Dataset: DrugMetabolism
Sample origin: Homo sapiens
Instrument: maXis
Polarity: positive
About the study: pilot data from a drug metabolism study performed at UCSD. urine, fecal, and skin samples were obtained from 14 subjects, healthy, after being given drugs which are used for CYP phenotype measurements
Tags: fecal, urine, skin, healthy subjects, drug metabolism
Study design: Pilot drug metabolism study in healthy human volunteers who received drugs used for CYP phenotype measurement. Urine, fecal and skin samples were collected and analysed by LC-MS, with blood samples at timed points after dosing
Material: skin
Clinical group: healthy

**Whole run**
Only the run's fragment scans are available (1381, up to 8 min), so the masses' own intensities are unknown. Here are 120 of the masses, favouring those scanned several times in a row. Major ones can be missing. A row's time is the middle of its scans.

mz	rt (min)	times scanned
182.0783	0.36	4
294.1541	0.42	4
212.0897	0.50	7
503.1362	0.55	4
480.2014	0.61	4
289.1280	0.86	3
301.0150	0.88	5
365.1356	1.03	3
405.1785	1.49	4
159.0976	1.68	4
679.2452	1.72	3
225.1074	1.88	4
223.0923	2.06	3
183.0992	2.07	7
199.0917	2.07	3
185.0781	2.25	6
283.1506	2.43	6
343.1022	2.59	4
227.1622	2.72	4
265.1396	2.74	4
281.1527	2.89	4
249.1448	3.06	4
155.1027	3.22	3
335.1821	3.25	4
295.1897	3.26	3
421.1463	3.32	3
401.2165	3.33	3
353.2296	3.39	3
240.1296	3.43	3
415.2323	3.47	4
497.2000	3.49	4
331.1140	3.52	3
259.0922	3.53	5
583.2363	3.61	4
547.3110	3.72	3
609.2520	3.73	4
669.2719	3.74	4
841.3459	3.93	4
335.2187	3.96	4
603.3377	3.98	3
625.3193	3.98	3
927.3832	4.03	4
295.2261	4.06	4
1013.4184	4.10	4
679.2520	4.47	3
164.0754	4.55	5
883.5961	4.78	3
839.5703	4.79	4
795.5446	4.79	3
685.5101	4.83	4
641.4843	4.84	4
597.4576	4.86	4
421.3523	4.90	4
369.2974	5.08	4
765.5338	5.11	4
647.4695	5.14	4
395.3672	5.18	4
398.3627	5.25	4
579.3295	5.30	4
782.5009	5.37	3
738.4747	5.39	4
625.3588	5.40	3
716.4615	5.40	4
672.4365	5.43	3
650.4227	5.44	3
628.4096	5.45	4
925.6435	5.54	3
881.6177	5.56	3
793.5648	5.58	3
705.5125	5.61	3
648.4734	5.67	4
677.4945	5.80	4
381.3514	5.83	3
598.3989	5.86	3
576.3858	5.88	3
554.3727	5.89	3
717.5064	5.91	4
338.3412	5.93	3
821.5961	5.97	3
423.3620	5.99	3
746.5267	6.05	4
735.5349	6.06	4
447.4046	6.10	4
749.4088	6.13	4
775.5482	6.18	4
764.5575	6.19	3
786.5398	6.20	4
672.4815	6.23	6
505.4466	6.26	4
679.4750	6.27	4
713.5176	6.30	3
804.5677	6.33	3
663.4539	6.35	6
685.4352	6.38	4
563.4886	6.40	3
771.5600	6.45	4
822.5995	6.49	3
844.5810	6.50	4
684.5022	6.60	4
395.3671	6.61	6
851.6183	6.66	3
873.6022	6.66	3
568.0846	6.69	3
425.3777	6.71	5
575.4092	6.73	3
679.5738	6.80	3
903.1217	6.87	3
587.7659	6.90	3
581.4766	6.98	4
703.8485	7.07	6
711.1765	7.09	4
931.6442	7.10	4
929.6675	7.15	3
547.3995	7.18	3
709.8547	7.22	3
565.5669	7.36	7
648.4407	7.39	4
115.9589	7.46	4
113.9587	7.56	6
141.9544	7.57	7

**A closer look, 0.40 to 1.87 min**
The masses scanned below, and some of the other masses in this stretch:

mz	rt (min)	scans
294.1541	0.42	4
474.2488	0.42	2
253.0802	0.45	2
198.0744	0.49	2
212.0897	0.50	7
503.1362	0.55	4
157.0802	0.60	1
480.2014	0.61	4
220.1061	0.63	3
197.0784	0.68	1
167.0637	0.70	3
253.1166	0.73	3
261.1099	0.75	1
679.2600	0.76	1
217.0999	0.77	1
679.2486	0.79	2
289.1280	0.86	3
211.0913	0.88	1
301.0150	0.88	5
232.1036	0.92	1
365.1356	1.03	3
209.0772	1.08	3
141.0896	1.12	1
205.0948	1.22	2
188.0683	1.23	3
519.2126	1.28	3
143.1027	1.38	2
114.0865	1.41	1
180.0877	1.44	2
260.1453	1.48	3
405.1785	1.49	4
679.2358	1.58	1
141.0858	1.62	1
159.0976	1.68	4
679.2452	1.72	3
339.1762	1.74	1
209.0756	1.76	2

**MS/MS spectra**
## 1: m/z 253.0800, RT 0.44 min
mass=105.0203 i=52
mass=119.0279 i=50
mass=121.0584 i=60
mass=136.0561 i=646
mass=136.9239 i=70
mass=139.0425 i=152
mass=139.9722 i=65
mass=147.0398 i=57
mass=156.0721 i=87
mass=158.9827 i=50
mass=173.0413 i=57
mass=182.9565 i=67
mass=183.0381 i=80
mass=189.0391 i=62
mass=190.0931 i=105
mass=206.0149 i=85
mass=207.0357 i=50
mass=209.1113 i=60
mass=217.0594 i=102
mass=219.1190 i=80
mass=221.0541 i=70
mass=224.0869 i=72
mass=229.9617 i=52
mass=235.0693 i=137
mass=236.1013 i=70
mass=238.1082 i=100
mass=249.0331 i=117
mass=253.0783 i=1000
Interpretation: Losses from the precursor: H2O to 235.0693, CH4O to 221.0541, 2 H2O to 217.0594. Formula: undetermined. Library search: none.

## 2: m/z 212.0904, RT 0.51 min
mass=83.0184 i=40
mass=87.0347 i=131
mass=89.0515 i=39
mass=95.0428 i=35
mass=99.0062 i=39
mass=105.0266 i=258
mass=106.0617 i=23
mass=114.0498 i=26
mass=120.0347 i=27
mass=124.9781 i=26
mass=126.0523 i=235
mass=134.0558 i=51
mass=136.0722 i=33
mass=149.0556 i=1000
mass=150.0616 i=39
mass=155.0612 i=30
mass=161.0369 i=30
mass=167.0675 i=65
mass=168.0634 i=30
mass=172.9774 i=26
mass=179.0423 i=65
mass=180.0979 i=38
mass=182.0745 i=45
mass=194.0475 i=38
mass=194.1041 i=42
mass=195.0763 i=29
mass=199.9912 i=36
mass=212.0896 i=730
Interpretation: C10H14NO4+; most likely C10H10O4 as [M+NH4]+. No structure assigned. Some main peaks are unassigned, so the spectrum may be mixed.

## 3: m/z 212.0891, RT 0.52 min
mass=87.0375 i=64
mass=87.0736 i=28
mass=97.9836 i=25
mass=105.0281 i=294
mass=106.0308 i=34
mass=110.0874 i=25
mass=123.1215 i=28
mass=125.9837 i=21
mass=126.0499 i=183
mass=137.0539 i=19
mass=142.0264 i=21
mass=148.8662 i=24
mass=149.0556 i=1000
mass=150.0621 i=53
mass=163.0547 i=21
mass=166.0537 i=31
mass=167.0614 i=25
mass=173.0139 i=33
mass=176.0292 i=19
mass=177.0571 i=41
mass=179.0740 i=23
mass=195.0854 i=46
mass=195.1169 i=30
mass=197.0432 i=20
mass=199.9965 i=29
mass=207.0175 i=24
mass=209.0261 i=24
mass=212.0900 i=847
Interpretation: C10H14NO4+; most likely C10H10O4 as [M+NH4]+. No structure assigned. Some main peaks are unassigned, so the spectrum may be mixed.

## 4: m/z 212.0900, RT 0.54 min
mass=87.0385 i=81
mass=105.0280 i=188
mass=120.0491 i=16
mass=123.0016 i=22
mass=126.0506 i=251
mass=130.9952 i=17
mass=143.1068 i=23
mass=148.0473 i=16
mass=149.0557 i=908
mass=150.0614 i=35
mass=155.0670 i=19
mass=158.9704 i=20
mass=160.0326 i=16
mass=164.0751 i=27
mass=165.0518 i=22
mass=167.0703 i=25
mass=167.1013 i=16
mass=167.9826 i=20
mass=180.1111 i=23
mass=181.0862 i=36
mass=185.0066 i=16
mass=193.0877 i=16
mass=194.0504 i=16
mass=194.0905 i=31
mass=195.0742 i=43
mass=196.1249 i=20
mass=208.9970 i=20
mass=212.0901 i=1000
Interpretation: C10H14NO4+; most likely C10H10O4 as [M+NH4]+. No structure assigned. Some main peaks are unassigned, so the spectrum may be mixed.

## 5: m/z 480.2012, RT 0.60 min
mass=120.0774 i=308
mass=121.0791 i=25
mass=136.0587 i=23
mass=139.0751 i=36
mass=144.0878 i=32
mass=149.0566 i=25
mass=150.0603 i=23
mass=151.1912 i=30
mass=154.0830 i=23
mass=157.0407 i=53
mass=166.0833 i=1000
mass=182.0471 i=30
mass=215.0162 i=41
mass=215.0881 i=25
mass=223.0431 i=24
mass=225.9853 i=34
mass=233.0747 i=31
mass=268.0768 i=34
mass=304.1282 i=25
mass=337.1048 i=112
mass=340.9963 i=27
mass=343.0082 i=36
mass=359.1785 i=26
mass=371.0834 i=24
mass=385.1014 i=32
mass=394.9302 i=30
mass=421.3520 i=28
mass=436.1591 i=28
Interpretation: Formula: undetermined. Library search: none.

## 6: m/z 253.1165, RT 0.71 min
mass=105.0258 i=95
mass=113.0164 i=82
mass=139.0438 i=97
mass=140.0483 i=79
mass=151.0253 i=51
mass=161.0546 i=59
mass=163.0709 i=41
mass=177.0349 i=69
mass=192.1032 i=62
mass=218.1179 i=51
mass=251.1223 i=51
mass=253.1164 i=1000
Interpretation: Tentative composition C12H17N2O4+. A better scan would help confirm this.

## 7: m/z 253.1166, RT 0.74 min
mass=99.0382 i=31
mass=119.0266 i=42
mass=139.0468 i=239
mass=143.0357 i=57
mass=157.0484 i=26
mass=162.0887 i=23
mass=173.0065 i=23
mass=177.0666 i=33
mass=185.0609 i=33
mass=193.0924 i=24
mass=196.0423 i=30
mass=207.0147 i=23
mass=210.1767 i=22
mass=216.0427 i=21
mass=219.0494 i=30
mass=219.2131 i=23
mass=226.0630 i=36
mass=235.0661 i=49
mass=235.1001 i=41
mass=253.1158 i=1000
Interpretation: Tentative composition C12H17N2O4+. A better scan would help confirm this.

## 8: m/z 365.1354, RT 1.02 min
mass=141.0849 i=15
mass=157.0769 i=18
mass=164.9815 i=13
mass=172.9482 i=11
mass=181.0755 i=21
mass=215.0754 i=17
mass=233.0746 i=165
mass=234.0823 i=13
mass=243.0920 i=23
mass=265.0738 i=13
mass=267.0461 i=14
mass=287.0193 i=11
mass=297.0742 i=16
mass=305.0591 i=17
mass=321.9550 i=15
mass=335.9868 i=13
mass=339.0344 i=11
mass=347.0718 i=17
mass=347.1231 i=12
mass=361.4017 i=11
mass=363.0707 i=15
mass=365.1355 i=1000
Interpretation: Tentative composition C20H22NaO5+. Another ion of the same compound would help confirm this.

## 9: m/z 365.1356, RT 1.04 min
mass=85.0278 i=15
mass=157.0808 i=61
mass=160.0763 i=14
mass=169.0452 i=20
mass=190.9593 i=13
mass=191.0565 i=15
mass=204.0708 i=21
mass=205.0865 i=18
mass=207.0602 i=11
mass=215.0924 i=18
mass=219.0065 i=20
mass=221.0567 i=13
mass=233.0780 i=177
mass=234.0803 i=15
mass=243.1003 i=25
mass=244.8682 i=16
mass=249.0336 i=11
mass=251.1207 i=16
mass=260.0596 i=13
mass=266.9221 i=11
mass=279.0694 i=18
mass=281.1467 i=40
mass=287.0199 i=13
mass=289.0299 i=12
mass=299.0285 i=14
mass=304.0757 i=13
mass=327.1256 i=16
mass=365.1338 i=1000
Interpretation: Tentatively Di(propylene glycol) dibenzoate, CC(COCC(C)OC(=O)c1ccccc1)OC(=O)c1ccccc1 or a related isomer (C20H22O5, [M+Na]+). Another ion of the same compound would help confirm this. Estimated probability 0.66.
Fragment ions: 85.0278 C4H5O2+ | 169.0452 C6H10NaO4+ | 205.0865 C12H13O3+ | 207.0602 C9H12NaO4+ | 215.0924 C10H15O5+ | 365.1338 C20H22NaO5+ (precursor)

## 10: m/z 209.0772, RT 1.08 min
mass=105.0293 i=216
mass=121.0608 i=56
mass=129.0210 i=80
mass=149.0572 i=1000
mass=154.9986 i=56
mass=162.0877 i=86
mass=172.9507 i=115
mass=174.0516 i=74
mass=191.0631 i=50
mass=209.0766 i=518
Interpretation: Tentative composition C9H14NaO4+. A better scan would help confirm this. Estimated probability 0.79.
Fragment ions: 105.0293 C5H6NaO+ | 121.0608 C6H10NaO+ (C3H4O3 lost) | 149.0572 C7H10NaO2+ (C2H4O2 lost) | 209.0766 C9H14NaO4+ (precursor)

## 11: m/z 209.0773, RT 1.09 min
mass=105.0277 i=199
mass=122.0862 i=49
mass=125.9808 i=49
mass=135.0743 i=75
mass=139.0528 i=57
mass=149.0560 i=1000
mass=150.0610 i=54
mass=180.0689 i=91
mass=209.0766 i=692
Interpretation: Tentative composition C9H14NaO4+. A better scan would help confirm this. Estimated probability 0.82.
Fragment ions: 149.0560 C7H10NaO2+ (C2H4O2 lost) | 209.0766 C9H14NaO4+ (precursor)

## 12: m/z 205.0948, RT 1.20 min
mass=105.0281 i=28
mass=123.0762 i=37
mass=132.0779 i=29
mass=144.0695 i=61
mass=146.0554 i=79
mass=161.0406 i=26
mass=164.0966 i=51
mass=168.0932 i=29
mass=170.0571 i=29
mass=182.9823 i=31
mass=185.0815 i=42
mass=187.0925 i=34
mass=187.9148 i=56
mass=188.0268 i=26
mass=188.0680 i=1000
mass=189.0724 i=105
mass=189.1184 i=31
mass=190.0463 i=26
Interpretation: Likely Tryptophan, NC(Cc1c[nH]c2ccccc12)C(=O)O (C11H12N2O2, [M+H]+). A better scan would help confirm this. Estimated probability 0.89.
Fragment ions: 188.0680 C11H10NO2+ (NH3 lost)
Chance of each structure for C11H12N2O2 [M+H]+: Tryptophan, NC(Cc1c[nH]c2ccccc12)C(=O)O 0.89 | other 0.11

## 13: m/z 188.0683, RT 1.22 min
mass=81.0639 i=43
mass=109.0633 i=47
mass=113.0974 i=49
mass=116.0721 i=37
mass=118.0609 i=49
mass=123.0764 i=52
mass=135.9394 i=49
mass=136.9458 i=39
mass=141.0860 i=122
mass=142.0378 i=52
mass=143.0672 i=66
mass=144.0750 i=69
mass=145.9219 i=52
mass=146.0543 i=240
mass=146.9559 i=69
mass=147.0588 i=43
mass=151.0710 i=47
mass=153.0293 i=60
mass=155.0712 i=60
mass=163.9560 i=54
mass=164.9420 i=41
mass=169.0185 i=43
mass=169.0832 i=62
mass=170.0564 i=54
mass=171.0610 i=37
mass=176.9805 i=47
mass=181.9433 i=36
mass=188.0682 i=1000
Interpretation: Comes out with scan 12, and the two masses fit one molecule, C11H12N2O2, as [M+H]+ there and [M+H-NH3]+ here. The ion is then C11H10NO2+.

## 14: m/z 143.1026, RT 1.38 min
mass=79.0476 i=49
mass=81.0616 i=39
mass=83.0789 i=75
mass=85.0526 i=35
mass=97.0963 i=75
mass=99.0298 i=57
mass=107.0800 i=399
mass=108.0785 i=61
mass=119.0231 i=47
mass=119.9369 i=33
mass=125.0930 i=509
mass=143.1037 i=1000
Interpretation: Tentative composition C6H16NaO2+. Another ion of the same compound would help confirm this.

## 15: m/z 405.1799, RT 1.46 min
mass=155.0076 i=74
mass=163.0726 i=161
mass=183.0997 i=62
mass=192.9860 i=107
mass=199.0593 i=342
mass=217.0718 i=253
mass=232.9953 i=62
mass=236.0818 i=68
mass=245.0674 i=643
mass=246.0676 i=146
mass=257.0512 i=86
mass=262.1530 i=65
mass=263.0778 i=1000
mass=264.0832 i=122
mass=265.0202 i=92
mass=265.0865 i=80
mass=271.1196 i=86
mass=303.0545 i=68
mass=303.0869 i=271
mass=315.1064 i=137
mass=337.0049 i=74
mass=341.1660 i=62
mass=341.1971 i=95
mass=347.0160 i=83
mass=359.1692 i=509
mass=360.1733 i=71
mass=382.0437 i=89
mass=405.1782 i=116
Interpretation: Tentative composition C24H25N2O4+. A better scan would help confirm this. Estimated probability 0.79.
Fragment ions: 155.0076 C5H3N2O4+ | 183.0997 C10H15O3+ | 263.0778 C16H11N2O2+ | 265.0865 C17H13O3+ | 341.1660 C23H21N2O+ (CH2O2 + H2O lost) | 405.1782 C24H25N2O4+ (precursor)

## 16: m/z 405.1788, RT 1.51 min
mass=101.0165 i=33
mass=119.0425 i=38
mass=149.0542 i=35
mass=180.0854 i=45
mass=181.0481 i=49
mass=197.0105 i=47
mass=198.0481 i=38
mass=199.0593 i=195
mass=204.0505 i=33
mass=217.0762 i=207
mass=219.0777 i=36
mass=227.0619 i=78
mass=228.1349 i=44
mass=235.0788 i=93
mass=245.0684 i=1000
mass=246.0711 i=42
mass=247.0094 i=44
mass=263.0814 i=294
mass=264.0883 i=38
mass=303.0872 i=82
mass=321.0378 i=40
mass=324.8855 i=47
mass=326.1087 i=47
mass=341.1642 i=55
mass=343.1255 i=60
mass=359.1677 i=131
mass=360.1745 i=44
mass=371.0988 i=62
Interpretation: Tentative composition C24H25N2O4+. A better scan would help confirm this. Estimated probability 0.76.
Fragment ions: 181.0481 C9H9O4+ | 217.0762 C15H9N2+ | 245.0684 C16H9N2O+ | 263.0814 C16H11N2O2+ | 341.1642 C23H21N2O+ (CH2O2 + H2O lost)

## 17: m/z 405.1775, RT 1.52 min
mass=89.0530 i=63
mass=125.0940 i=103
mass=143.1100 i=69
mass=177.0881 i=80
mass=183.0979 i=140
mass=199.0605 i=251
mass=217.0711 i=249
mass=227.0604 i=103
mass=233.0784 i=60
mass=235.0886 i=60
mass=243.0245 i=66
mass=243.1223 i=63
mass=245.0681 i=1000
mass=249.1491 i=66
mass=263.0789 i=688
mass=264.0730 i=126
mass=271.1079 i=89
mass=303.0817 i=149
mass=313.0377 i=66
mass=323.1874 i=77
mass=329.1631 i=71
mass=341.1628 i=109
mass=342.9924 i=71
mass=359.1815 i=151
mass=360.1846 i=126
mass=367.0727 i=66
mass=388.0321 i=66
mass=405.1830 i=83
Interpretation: Tentative composition C24H25N2O4+. A better scan would help confirm this. Estimated probability 0.55.
Fragment ions: 125.0940 C8H13O+ | 233.0784 C13H13O4+ | 245.0681 C16H9N2O+ | 263.0789 C16H11N2O2+ | 329.1631 C22H21N2O+ (C2H4O3 lost) | 341.1628 C23H21N2O+ (CH2O2 + H2O lost) | 405.1830 C24H25N2O4+ (precursor)

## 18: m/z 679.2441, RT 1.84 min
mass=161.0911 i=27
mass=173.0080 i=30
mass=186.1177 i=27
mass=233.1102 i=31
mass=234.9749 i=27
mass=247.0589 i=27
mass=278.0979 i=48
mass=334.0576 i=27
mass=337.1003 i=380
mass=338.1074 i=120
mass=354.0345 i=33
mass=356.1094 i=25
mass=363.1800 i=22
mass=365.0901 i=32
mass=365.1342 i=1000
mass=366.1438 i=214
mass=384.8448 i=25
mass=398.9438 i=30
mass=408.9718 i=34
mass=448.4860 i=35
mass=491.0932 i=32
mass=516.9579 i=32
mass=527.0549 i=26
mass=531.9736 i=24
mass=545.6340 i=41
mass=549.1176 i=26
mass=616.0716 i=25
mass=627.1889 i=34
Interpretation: Formula: undetermined. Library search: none.

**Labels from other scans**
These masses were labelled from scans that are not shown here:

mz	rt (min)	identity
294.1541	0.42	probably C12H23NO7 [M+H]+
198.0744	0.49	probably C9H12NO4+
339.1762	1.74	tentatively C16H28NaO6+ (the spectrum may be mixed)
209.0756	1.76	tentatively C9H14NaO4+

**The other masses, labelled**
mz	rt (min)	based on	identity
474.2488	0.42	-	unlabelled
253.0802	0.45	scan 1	unlabelled
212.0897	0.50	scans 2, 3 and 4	probably C10H10O4 [M+NH4]+ (the spectrum may be mixed)
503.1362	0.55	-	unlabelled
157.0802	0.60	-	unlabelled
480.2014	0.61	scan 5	unlabelled
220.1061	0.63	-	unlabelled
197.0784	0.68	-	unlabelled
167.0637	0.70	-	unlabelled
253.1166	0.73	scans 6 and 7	tentatively C12H17N2O4+
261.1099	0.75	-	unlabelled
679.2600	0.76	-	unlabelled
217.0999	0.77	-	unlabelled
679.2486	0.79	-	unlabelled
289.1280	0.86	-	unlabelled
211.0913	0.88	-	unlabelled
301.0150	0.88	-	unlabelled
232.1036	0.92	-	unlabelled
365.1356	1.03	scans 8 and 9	tentatively Di(propylene glycol) dibenzoate or an isomer, C20H22O5 [M+Na]+, usually a lab contaminant
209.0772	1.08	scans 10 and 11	tentatively C9H14NaO4+
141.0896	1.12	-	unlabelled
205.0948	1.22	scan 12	likely Tryptophan, C11H12N2O2 [M+H]+
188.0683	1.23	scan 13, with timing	probably [M+H-NH3]+ of the molecule that gives 205.0948 (likely Tryptophan)
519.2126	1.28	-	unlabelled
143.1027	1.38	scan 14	tentatively C6H16NaO2+
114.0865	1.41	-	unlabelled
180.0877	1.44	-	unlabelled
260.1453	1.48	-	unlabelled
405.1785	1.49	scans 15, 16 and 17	tentatively C24H25N2O4+
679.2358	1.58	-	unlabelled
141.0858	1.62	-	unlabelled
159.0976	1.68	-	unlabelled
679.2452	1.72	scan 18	unlabelled

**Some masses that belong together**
- At 1.22 min, 2 masses probably come from one molecule, likely Tryptophan (C11H12N2O2): 205.0948 [M+H]+ and 188.0683 [M+H-NH3]+.